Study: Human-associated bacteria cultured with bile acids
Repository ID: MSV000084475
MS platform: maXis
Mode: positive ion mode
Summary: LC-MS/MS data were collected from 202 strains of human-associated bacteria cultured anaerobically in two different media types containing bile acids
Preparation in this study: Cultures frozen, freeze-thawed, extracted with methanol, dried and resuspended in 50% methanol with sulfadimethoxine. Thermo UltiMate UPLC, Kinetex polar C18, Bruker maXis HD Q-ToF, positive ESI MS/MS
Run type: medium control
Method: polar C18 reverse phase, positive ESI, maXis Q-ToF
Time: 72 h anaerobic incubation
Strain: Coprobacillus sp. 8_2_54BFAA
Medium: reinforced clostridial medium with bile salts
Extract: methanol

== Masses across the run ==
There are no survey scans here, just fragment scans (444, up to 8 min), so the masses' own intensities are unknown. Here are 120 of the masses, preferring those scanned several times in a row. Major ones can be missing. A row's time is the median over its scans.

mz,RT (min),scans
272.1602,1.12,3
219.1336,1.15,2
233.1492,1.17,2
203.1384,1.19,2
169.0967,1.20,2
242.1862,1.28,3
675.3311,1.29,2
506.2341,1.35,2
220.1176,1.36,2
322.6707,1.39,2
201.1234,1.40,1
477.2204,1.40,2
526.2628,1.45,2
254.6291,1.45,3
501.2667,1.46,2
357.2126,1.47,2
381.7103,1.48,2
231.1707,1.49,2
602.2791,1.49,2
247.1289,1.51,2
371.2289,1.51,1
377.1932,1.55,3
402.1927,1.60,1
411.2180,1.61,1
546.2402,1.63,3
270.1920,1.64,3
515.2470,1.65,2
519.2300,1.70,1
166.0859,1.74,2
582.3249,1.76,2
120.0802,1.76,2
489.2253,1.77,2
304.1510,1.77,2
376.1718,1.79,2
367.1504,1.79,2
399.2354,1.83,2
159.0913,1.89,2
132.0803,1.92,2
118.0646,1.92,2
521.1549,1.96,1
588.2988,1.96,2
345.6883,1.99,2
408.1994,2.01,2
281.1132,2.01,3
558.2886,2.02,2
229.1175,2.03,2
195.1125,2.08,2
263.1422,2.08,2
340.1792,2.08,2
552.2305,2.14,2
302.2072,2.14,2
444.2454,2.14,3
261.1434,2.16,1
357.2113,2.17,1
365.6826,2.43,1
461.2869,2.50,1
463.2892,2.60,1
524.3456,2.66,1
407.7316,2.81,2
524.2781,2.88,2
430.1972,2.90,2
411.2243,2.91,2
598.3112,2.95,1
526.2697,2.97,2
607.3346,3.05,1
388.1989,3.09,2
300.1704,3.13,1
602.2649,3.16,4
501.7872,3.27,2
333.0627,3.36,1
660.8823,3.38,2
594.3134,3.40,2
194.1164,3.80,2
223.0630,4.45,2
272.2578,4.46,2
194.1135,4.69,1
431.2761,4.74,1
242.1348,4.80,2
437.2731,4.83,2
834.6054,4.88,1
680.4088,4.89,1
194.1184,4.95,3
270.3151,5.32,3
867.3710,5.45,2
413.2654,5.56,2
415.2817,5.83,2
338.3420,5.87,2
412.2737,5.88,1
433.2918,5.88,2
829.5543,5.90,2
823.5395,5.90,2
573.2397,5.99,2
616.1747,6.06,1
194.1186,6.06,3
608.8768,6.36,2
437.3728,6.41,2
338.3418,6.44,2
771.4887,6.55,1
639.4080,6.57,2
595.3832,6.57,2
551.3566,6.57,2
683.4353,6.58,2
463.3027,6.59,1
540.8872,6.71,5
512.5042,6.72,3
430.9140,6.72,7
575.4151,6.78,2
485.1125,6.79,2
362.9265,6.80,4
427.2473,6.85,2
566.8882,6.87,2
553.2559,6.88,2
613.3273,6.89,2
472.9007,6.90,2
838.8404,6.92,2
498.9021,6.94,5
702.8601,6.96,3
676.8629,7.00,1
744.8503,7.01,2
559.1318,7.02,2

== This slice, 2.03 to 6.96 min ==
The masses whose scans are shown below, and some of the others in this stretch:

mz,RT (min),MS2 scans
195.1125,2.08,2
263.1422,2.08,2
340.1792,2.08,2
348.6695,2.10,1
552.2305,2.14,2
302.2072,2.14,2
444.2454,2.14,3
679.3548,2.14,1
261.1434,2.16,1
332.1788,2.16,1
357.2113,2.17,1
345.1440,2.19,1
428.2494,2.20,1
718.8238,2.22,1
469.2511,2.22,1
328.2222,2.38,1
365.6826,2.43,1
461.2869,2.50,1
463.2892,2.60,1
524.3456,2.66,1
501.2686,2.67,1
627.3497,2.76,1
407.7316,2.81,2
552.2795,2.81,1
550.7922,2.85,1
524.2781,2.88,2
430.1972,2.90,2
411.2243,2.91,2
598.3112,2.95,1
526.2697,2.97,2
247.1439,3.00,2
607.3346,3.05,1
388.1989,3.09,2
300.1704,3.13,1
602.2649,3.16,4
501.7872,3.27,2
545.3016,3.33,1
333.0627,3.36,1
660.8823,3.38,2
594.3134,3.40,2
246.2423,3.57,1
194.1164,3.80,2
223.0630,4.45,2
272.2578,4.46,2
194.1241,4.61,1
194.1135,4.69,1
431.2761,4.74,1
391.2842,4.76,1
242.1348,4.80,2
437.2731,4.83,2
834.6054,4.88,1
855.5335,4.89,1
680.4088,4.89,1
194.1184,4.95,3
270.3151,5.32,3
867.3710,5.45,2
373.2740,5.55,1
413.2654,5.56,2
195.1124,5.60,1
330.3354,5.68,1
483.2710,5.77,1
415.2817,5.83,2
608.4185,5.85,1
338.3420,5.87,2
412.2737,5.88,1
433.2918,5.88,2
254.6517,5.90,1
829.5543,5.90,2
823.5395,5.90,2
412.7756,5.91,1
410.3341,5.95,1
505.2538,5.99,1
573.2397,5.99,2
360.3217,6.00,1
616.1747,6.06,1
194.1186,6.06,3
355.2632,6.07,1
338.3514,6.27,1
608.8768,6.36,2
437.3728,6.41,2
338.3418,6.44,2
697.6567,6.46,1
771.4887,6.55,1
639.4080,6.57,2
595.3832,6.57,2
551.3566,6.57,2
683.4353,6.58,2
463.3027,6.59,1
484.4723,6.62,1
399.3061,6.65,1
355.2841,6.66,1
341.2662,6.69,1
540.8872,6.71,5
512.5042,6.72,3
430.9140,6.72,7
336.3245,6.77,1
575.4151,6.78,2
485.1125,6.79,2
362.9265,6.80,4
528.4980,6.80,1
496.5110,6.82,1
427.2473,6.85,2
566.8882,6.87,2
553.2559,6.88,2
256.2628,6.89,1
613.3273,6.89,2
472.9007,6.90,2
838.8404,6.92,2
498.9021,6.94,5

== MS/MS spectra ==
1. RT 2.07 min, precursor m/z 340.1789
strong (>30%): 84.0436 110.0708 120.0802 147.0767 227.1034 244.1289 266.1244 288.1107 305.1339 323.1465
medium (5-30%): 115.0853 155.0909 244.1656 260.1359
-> Best ion formula, uncertain: C18H22N5O2+. This scan alone may not settle the call.

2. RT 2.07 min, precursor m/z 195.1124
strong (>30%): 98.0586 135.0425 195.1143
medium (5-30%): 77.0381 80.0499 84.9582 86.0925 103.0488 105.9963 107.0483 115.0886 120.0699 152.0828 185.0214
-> Composition C10H15N2O2+; not identified further. This scan alone may not settle the call.
Peaks:
- m/z 77.0381 C6H5+
- m/z 80.0499 C5H6N+
- m/z 98.0586 C5H8NO+ loss of C5H7NO
- m/z 103.0488 C3H7N2O2+ loss of C7H8
- m/z 107.0483 C7H7O+ loss of C3H8N2O
- m/z 135.0425 C8H7O2+ loss of C2H8N2

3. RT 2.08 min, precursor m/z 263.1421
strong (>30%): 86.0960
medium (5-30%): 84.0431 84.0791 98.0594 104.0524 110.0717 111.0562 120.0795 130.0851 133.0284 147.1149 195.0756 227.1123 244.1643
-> Tentatively Leu-met, CSCCC(NC(=O)C(N)CC(C)C)C(=O)O or a related isomer (C11H22N2O3S, [M+H]+).
Peaks:
- m/z 84.0431 C4H6NO+
- m/z 86.0960 C5H12N+
- m/z 98.0594 C5H8NO+
- m/z 104.0524 C4H10NS+
- m/z 120.0795 C8H10N+
- m/z 130.0851 C6H12NO2+
- m/z 133.0284 C8H5O2+

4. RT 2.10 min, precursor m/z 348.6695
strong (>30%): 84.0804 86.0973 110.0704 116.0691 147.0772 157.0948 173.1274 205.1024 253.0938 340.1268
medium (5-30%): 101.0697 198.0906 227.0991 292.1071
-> Low-mass fragments fit 116.0691 C5H10NO2+, 110.0704 C5H8N3+, 101.0697 C4H9N2O+, 84.0804 C5H10N+. Often a marker: 110.0704 (histidine immonium), 84.0804 (lysine or pipecolate immonium); isomers are possible. Formula: undetermined. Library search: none.

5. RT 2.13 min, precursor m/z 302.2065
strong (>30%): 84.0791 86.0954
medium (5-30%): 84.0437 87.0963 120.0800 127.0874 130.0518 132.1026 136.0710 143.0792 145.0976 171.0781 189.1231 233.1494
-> Best ion formula, uncertain: C14H28N3O4+. This scan alone may not settle the call.

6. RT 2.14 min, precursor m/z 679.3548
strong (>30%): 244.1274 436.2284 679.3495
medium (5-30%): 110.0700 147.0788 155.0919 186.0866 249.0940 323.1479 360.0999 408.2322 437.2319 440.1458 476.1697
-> Best ion formula, uncertain: C29H47N10O9+. This scan alone may not settle the call.
Structure candidates for C29H46N10O9 [M+H]+, most likely first:
- CC(C)CC(NC(=O)CNC(=O)C(CCC(N)=O)NC(=O)C(N)Cc1cnc[nH]1)C(=O)N1CCCC1C(=O)NC(CCC(N)=O)C(=O)O (0.25)
- CC(NC(=O)C(NC(=O)C(Cc1cnc[nH]1)NC(=O)C(N)CCC(N)=O)C(C)C)C(=O)N1CCCC1C(=O)NC(CCC(N)=O)C(=O)O (in silico) (0.04)
- not listed (0.71)
Peaks:
- m/z 110.0700 C5H8N3+
- m/z 155.0919 C6H11N4O+
- m/z 186.0866 C7H12N3O3+
- m/z 244.1274 C10H18N3O4+
- m/z 476.1697 C14H24N10O9+•
- m/z 679.3495 precursor

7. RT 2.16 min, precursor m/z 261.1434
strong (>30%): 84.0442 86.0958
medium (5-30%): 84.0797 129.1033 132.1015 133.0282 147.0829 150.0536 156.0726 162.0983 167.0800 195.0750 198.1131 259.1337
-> Tentatively gamma-Glutamylleucine, CC(C)CC(NC(=O)CCC(N)C(=O)O)C(=O)O or a related isomer (C11H20N2O5, [M+H]+).
Structure candidates for C11H20N2O5 [M+H]+, most likely first:
- gamma-Glutamylleucine, CC(C)CC(NC(=O)CCC(N)C(=O)O)C(=O)O (0.34)
- gamma-Glu-Ile, CCC(C)C(NC(=O)CCC(N)C(=O)O)C(=O)O (0.14)
- not listed (0.52)
Peaks:
- m/z 84.0442 C4H6NO+
- m/z 84.0797 C5H10N+
- m/z 86.0958 C5H12N+
- m/z 132.1015 C6H14NO2+
- m/z 133.0282 C8H5O2+
- m/z 150.0536 C8H8NO2+
- m/z 167.0800 C8H11N2O2+
- m/z 195.0750 C9H11N2O3+

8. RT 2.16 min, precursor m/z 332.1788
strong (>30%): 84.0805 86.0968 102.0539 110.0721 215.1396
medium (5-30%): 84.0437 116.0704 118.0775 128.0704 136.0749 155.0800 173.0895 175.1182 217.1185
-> Low-mass fragments fit 128.0704 C6H10NO2+, 116.0704 C5H10NO2+, 102.0539 C4H8NO2+, 86.0968 C5H12N+, 84.0805 C5H10N+, 84.0437 C4H6NO+. Often a marker: 86.0968 (leucine or isoleucine immonium), 84.0805 (lysine or pipecolate immonium), 84.0437 (glutamate or glutamine fragment); isomers are possible. Formula: undetermined. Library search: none.

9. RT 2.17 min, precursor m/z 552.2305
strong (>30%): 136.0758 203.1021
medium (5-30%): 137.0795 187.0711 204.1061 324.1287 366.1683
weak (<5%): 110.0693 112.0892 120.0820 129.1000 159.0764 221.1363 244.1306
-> Tentatively CC(NC(=O)C(N)CC(=O)O)C(=O)NC(Cc1ccc(O)cc1)C(=O)N1CCCC1C(=O)NC(CO)C(=O)O or a related isomer (C24H33N5O10, [M+H]+). Likely class: Polypeptides.
Peaks:
- m/z 136.0758 C8H10NO+
- m/z 187.0711 C7H11N2O4+
- m/z 203.1021 C8H15N2O4+
- m/z 366.1683 C22H24NO4+

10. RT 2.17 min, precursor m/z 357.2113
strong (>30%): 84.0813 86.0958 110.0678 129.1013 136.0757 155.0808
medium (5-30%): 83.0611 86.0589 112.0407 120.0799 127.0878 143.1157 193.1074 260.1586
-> Best ion formula, uncertain: C16H29N4O5+. This scan alone may not settle the call.
Peaks:
- m/z 84.0813 C5H10N+
- m/z 86.0589 C4H8NO+
- m/z 86.0958 C5H12N+
- m/z 120.0799 C8H10N+
- m/z 129.1013 C6H13N2O+
- m/z 136.0757 C8H10NO+
- m/z 155.0808 C7H11N2O2+
- m/z 193.1074 C9H13N4O+
- m/z 260.1586 C11H22N3O4+ loss of C5H7NO

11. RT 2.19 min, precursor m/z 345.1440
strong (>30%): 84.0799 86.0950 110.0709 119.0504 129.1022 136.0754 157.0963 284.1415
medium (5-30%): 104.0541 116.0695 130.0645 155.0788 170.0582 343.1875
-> Best ion formula, uncertain: C18H21N2O5+. This scan alone may not settle the call.

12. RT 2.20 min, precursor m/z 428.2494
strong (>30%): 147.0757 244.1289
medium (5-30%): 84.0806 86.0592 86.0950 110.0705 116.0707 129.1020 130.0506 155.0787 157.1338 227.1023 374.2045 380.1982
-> Likely formula C19H33N5O6 ([M+H]+, ion C19H34N5O6+). This scan alone may not settle the call.
Structure candidates for C19H33N5O6 [M+H]+, most likely first:
- CCC(C)C(NC(=O)C(C)N)C(=O)N1CCCC1C(=O)NC(CCC(N)=O)C(=O)O (in silico) (0.11)
- CC(C)CC(NC(=O)C(C)N)C(=O)N1CCCC1C(=O)NC(CCC(N)=O)C(=O)O (in silico) (0.07)
- not listed (0.82)
Peaks:
- m/z 84.0806 C5H10N+
- m/z 86.0592 C4H8NO+
- m/z 110.0705 C5H8N3+
- m/z 116.0707 C5H10NO2+
- m/z 129.1020 C6H13N2O+
- m/z 147.0757 C5H11N2O3+
- m/z 157.1338 C8H17N2O+
- m/z 227.1023 C10H15N2O4+
- m/z 244.1289 C10H18N3O4+

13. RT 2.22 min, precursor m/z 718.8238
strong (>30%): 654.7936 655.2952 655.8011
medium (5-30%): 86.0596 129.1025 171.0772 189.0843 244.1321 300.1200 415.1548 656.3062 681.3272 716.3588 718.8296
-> Low-mass fragments fit 129.1025 C6H13N2O+, 86.0596 C4H8NO+. Formula: undetermined. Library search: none.

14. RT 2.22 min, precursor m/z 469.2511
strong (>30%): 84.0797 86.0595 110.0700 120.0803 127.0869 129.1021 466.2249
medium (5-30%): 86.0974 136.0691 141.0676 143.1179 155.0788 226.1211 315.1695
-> Low-mass fragments fit 143.1179 C7H15N2O+, 129.1021 C6H13N2O+, 127.0869 C6H11N2O+, 120.0803 C8H10N+, 110.0700 C5H8N3+, 86.0595 C4H8NO+, 84.0797 C5H10N+. Often a marker: 120.0803 (phenylalanine immonium), 110.0700 (histidine immonium), 84.0797 (lysine or pipecolate immonium); isomers are possible. Formula: undetermined. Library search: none.

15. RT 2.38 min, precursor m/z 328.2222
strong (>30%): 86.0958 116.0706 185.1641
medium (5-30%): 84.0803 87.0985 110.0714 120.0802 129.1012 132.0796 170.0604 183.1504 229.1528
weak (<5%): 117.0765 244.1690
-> Likely formula C16H29N3O4 ([M+H]+, ion C16H30N3O4+).
Structure candidates for C16H29N3O4 [M+H]+, most likely first:
- Val-Leu-Pro, CC(C)CC(NC(=O)C(N)C(C)C)C(=O)N1CCCC1C(=O)O (0.04)
- Leu-Val-Pro, CC(C)CC(N)C(=O)NC(C(=O)N1CCCC1C(=O)O)C(C)C (0.04)
- Val-Ile-Pro, CCC(C)C(NC(=O)C(N)C(C)C)C(=O)N1CCCC1C(=O)O (0.03)
- Ile-Val-Pro, CCC(C)C(N)C(=O)NC(C(=O)N1CCCC1C(=O)O)C(C)C (0.03)
- not listed (0.86)
Peaks:
- m/z 84.0803 C5H10N+
- m/z 86.0958 C5H12N+
- m/z 110.0714 C5H8N3+
- m/z 116.0706 C5H10NO2+
- m/z 120.0802 C8H10N+
- m/z 129.1012 C6H13N2O+
- m/z 132.0796 C9H10N+
- m/z 185.1641 C10H21N2O+
- m/z 229.1528 C11H21N2O3+ loss of C5H9NO

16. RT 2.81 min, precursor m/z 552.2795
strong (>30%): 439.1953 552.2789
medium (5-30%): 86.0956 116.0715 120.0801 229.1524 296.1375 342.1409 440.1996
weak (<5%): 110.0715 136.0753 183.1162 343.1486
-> Likely formula C27H39N5O6 ([M+Na]+, ion C27H39N5NaO6+).
Structure candidates for C27H39N5O6 [M+Na]+, most likely first:
- CCC(C)C(NC(=O)C1CCCN1C(=O)C(Cc1ccccc1)NC(=O)C1CCCN1C(=O)CN)C(=O)O (0.48)
- CC(C)CC(NC(=O)C1CCCN1C(=O)C(Cc1ccccc1)NC(=O)C1CCCN1C(=O)CN)C(=O)O (0.11)
- not listed (0.41)
Peaks:
- m/z 86.0956 C5H12N+
- m/z 120.0801 C8H10N+
- m/z 136.0753 C8H10NO+
- m/z 296.1375 C17H18N3O2+
- m/z 552.2789 precursor

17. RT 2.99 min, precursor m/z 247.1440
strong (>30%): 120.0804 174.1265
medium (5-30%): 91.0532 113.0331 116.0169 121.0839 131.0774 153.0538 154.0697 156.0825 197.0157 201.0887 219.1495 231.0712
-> Composition C14H19N2O2+; not identified further.
Peaks:
- m/z 91.0532 C7H7+
- m/z 113.0331 C4H5N2O2+
- m/z 120.0804 C8H10N+
- m/z 174.1265 C12H16N+ loss of C2H3NO2

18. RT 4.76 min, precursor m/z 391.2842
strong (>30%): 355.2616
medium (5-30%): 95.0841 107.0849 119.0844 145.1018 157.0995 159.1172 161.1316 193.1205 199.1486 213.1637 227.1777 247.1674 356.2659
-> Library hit: cholic acid; C24H40O5; [M+H-H2O]+; CC(CCC(=O)O)C1CCC2C3C(O)CC4CC(O)CCC4(C)C3CC(O)C12C. The spectrum does not separate it from CC(CCC(=O)O)C1CCC2(O)C3C(O)CC4CC(O)CCC4(C)C3CCC12C.
Peaks:
- m/z 107.0849 C8H11+
- m/z 119.0844 C9H11+
- m/z 157.0995 C12H13+
- m/z 161.1316 C12H17+
- m/z 193.1205 C12H17O2+
- m/z 213.1637 C16H21+
- m/z 227.1777 C17H23+
- m/z 247.1674 C16H23O2+
- m/z 355.2616 C24H35O2+ loss of 2 H2O

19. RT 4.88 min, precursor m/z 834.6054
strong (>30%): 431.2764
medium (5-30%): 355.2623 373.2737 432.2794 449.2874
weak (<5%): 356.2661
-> Best ion formula, uncertain: C48H84NO10+.
Peaks:
- m/z 355.2623 C24H35O2+
- m/z 373.2737 C24H37O3+
- m/z 431.2764 C26H39O5+
- m/z 449.2874 C26H41O6+

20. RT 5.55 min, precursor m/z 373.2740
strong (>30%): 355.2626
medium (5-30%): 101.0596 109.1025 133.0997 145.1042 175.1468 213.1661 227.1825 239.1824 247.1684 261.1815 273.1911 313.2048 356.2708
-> Composition C24H37O3+; not identified further. Likely class: Steroids and steroid derivatives.
Peaks:
- m/z 101.0596 C5H9O2+
- m/z 133.0997 C10H13+
- m/z 175.1468 C13H19+
- m/z 247.1684 C16H23O2+
- m/z 355.2626 C24H35O2+ loss of H2O
- m/z 356.2708 C24H36O2+•

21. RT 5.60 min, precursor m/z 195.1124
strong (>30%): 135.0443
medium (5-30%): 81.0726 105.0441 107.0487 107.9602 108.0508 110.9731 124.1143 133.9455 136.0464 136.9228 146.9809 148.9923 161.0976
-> Composition C10H15N2O2+; not identified further. This scan alone may not settle the call.
Structure candidates for C10H14N2O2 [M+H]+, most likely first:
- 2-aminoethyl 4-(aminomethyl)benzoate, NCCOC(=O)c1ccc(CN)cc1 (0.05)
- N-(2-aminoethyl)-2-(4-hydroxyphenyl)acetamide, NCCNC(=O)Cc1ccc(O)cc1 (0.03)
- 4-[(2-aminoethylamino)methyl]benzoic acid, NCCNCc1ccc(C(=O)O)cc1 (0.03)
- not listed (0.89)
Peaks:
- m/z 105.0441 C6H5N2+ loss of C4H10O2
- m/z 107.0487 C7H7O+ loss of C3H8N2O
- m/z 135.0443 C8H7O2+ loss of C2H8N2

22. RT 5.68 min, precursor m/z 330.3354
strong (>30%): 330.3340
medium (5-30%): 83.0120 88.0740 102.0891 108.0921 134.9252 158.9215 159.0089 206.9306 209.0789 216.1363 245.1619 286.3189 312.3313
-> Best ion formula, uncertain: C20H44NO2+. This scan alone may not settle the call.

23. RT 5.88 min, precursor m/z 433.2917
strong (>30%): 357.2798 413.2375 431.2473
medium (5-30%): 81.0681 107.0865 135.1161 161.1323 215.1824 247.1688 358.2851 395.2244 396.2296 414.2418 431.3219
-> Composition C24H42NaO5+; not identified further. This ion alone may not settle the call. Some main peaks are unassigned, so the spectrum may be mixed.

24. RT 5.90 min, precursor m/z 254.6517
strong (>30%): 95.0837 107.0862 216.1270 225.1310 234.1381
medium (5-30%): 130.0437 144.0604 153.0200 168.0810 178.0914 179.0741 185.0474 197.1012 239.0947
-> Formula: undetermined. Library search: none.

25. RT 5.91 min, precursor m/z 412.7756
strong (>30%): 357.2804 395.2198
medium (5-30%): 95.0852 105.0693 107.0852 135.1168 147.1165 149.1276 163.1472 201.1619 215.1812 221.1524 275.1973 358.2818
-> Low-mass fragments fit 163.1472 C12H19+, 149.1276 C6H17N2O2+, 147.1165 C11H15+, 135.1168 C10H15+, 107.0852 C8H11+, 105.0693 C8H9+, 95.0852 C7H11+. Formula: undetermined. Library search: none.

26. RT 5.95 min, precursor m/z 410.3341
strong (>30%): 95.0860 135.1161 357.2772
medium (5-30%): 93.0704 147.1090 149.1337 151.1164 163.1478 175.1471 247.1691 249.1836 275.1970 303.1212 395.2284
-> Low-mass fragments fit 163.1478 C12H19+, 135.1161 C10H15+, 95.0860 C7H11+, 93.0704 C7H9+. Formula: undetermined. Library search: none.

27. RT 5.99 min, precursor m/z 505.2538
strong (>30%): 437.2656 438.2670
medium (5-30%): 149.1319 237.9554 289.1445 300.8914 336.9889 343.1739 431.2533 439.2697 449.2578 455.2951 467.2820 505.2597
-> Mass differences fit C2H2O3 to 431.2533. Low-mass fragments fit 149.1319 C11H17+. Formula: undetermined. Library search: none.

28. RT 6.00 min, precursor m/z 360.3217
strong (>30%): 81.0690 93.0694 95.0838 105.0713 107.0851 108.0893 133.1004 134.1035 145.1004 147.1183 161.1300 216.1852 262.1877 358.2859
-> Best ion formula, uncertain: C22H43NNaO+. This ion alone may not settle the call.

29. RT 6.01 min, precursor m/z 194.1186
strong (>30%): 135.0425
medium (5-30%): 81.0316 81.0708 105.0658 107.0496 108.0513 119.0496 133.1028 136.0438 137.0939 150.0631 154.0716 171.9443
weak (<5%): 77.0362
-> Composition C11H16NO2+; not identified further. This scan alone may not settle the call.
Structure candidates, most likely first:
- (4-carboxyphenyl)methyl-trimethylazanium, C[N+](C)(C)Cc1ccc(C(=O)O)cc1 as [M]+ (0.11)
- 2-phenyl-2-(trimethylazaniumyl)acetate, C[N+](C)(C)C(C(=O)[O-])c1ccccc1 as [M+H]+ (0.03)
- C[N+](C)(C)CC(=O)c1ccc(O)cc1 as [M]+ (in silico) (0.03)
- not listed (0.83)
Peaks:
- m/z 107.0496 C7H7O+ loss of C4H9NO
- m/z 135.0425 C8H7O2+ loss of C3H9N

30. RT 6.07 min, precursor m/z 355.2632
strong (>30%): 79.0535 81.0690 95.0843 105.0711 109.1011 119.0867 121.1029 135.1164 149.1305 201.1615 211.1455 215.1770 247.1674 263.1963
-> Composition C24H35O2+; not identified further.

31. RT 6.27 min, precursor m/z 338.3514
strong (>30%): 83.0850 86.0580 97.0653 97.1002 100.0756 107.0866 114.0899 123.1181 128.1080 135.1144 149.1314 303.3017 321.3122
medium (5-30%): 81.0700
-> Low-mass fragments fit 100.0756 C5H10NO+, 97.1002 C7H13+, 97.0653 C6H9O+, 83.0850 C6H11+, 81.0700 C6H9+. Formula: undetermined. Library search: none.

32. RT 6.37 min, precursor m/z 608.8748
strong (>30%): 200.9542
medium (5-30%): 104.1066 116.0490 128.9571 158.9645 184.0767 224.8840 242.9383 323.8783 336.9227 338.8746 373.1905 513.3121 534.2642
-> Likely inorganic or metal-containing ion. This scan alone may not settle the call.

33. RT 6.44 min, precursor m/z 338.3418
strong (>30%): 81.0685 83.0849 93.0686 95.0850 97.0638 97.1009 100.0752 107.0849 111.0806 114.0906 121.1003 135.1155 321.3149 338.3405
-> Likely formula C22H43NO ([M+H]+, ion C22H44NO+).
Peaks:
- m/z 83.0849 C6H11+
- m/z 93.0686 C7H9+
- m/z 95.0850 C7H11+
- m/z 97.0638 C6H9O+
- m/z 97.1009 C7H13+
- m/z 100.0752 C5H10NO+
- m/z 107.0849 C8H11+
- m/z 111.0806 C7H11O+
- m/z 114.0906 C6H12NO+
- m/z 121.1003 C9H13+
- m/z 135.1155 C10H15+
- m/z 321.3149 C22H41O+ loss of NH3
- m/z 338.3405 precursor

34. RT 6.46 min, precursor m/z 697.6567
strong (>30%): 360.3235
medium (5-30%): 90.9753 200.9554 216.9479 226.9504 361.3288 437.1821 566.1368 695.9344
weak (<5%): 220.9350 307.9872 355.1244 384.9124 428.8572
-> Comes out with scan 33, and the two masses fit one molecule, C22H43NO, as [M+H]+ there and [2M+Na]+ here. That would make the ion C44H86N2NaO2+.

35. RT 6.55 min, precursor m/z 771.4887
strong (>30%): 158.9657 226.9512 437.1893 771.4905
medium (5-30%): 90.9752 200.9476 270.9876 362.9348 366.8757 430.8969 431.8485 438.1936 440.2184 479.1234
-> Best ion formula, uncertain: C40H72N2O10P+. This scan alone may not settle the call. Some main peaks are unassigned, so the spectrum may be mixed.

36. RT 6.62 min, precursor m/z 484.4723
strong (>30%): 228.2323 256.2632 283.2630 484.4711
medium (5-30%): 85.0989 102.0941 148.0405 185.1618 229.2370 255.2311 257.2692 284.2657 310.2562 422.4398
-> Composition C30H62NO3+; not identified further. This scan alone may not settle the call.
Peaks:
- m/z 228.2323 C14H30NO+
- m/z 255.2311 C16H31O2+
- m/z 256.2632 C16H34NO+
- m/z 283.2630 C18H35O2+
- m/z 484.4711 precursor

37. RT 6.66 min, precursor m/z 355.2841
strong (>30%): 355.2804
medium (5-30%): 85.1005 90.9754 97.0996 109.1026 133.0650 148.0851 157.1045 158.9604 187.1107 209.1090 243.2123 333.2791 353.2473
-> Best ion formula, uncertain: C21H39O4+.

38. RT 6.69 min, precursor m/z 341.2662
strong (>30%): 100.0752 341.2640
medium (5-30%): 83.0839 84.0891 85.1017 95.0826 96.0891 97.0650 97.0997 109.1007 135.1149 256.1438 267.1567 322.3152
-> Low-mass fragments fit 109.1007 C8H13+, 97.0650 C6H9O+, 85.1017 C6H13+. Formula: undetermined. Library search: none.

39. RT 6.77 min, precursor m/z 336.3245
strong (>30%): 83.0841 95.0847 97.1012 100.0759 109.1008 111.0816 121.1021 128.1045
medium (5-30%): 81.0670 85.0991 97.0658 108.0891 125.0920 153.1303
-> Composition C22H42NO+; not identified further. This scan alone may not settle the call.

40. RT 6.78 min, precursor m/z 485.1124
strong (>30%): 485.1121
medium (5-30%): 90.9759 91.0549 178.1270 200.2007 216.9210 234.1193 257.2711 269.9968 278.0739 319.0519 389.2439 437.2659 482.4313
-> Best ion formula, uncertain: C23H21F3N2NaO3S+. This ion alone may not settle the call.

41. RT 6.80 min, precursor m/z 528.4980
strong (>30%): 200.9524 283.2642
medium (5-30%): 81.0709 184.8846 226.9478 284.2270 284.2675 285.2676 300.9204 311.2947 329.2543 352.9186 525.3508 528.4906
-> Best ion formula, uncertain: C32H66NO4+.

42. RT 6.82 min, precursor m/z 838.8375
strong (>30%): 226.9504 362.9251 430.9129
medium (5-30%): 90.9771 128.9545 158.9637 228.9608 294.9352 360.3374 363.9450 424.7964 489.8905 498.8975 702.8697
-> Likely salt cluster ion.

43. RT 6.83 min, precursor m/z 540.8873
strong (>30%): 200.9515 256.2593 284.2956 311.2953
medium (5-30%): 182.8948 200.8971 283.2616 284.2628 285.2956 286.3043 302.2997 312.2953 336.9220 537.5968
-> Likely inorganic or metal-containing ion. This scan alone may not settle the call.

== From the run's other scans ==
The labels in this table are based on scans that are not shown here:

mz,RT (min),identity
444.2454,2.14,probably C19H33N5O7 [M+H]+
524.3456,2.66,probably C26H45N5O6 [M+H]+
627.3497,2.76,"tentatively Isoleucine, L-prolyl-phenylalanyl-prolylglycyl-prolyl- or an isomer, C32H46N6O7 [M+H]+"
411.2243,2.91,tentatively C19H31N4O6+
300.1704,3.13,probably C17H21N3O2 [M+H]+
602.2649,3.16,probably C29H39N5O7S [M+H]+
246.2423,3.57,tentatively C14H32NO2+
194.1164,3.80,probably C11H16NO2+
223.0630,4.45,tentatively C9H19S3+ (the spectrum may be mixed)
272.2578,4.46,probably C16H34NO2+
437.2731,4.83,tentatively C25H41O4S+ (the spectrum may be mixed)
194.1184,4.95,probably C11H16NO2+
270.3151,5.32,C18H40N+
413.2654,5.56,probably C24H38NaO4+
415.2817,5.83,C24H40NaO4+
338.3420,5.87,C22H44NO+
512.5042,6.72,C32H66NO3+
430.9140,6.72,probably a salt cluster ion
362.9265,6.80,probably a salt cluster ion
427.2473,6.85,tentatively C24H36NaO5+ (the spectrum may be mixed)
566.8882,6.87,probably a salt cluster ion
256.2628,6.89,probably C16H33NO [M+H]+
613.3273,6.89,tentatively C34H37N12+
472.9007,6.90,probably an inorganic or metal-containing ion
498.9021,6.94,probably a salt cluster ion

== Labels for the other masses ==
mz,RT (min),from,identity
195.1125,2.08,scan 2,probably C10H15N2O2+
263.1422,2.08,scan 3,"tentatively Leu-met or an isomer, C11H22N2O3S [M+H]+"
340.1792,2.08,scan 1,tentatively C18H22N5O2+
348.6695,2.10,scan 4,unknown
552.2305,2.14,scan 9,"tentatively CC(NC(=O)C(N)CC(=O)O)C(=O)NC(Cc1ccc(O)cc1)C(=O)N1CCCC1C(=O)NC(CO)C(=O)O or an isomer, C24H33N5O10 [M+H]+"
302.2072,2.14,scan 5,tentatively C14H28N3O4+
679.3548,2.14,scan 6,tentatively C29H47N10O9+
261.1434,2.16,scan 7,"tentatively gamma-Glutamylleucine or an isomer, C11H20N2O5 [M+H]+"
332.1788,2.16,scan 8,unknown
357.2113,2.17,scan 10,tentatively C16H29N4O5+
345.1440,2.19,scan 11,tentatively C18H21N2O5+
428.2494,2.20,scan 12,probably C19H33N5O6 [M+H]+
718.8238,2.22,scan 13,unknown
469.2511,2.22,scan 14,unknown
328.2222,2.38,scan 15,probably C16H29N3O4 [M+H]+
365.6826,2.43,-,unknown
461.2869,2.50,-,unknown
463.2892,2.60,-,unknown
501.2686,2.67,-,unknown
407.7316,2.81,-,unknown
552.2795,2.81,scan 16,probably C27H39N5O6 [M+Na]+
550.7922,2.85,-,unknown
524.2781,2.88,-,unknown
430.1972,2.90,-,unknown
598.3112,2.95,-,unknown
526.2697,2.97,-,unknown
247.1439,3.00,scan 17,C14H19N2O2+
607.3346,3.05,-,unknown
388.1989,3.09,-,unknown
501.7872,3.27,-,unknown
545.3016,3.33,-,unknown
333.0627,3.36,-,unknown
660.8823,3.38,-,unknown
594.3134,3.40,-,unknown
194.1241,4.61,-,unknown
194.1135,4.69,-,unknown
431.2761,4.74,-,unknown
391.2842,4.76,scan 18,"putatively cholic acid or an isomer, C24H40O5 [M+H-H2O]+"
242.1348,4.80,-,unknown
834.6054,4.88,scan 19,tentatively C48H84NO10+
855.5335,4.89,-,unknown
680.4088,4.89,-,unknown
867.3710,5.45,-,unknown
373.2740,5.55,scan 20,C24H37O3+
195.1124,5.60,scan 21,probably C10H15N2O2+
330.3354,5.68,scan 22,tentatively C20H44NO2+
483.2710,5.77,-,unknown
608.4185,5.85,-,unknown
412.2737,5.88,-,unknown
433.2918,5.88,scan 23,probably C24H42NaO5+ (the spectrum may be mixed)
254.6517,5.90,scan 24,unknown
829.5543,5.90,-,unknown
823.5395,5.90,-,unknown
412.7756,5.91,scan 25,unknown
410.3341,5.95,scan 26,unknown
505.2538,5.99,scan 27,unknown
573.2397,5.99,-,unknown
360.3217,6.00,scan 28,tentatively C22H43NNaO+
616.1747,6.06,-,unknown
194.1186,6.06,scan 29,probably C11H16NO2+
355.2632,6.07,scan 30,probably C24H35O2+
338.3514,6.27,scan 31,unknown
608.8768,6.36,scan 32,probably an inorganic or metal-containing ion
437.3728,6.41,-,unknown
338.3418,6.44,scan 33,probably C22H43NO [M+H]+
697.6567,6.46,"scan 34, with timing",probably [2M+Na]+ of the molecule that gives 338.3418 (C22H43NO)
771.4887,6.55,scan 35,tentatively C40H72N2O10P+ (the spectrum may be mixed)
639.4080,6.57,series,"probably a PEG-type polymer or detergent, one of a series with steps of C2H4O"
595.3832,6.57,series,"probably a PEG-type polymer or detergent, one of a series with steps of C2H4O"
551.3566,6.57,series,"probably a PEG-type polymer or detergent, one of a series with steps of C2H4O"
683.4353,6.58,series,"probably a PEG-type polymer or detergent, one of a series with steps of C2H4O"
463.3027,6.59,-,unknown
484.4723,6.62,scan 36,probably C30H62NO3+
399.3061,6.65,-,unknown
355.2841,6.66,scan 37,tentatively C21H39O4+
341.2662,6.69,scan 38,unknown
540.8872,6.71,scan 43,probably an inorganic or metal-containing ion
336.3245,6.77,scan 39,probably C22H42NO+
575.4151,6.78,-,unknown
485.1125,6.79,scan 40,tentatively C23H21F3N2NaO3S+
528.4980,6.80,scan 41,tentatively C32H66NO4+
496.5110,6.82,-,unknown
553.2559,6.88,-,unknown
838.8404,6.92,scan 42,probably a salt cluster ion

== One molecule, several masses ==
- At 6.44 min, 2 masses probably come from one molecule, C22H43NO: 338.3418 [M+H]+ and 697.6567 [2M+Na]+.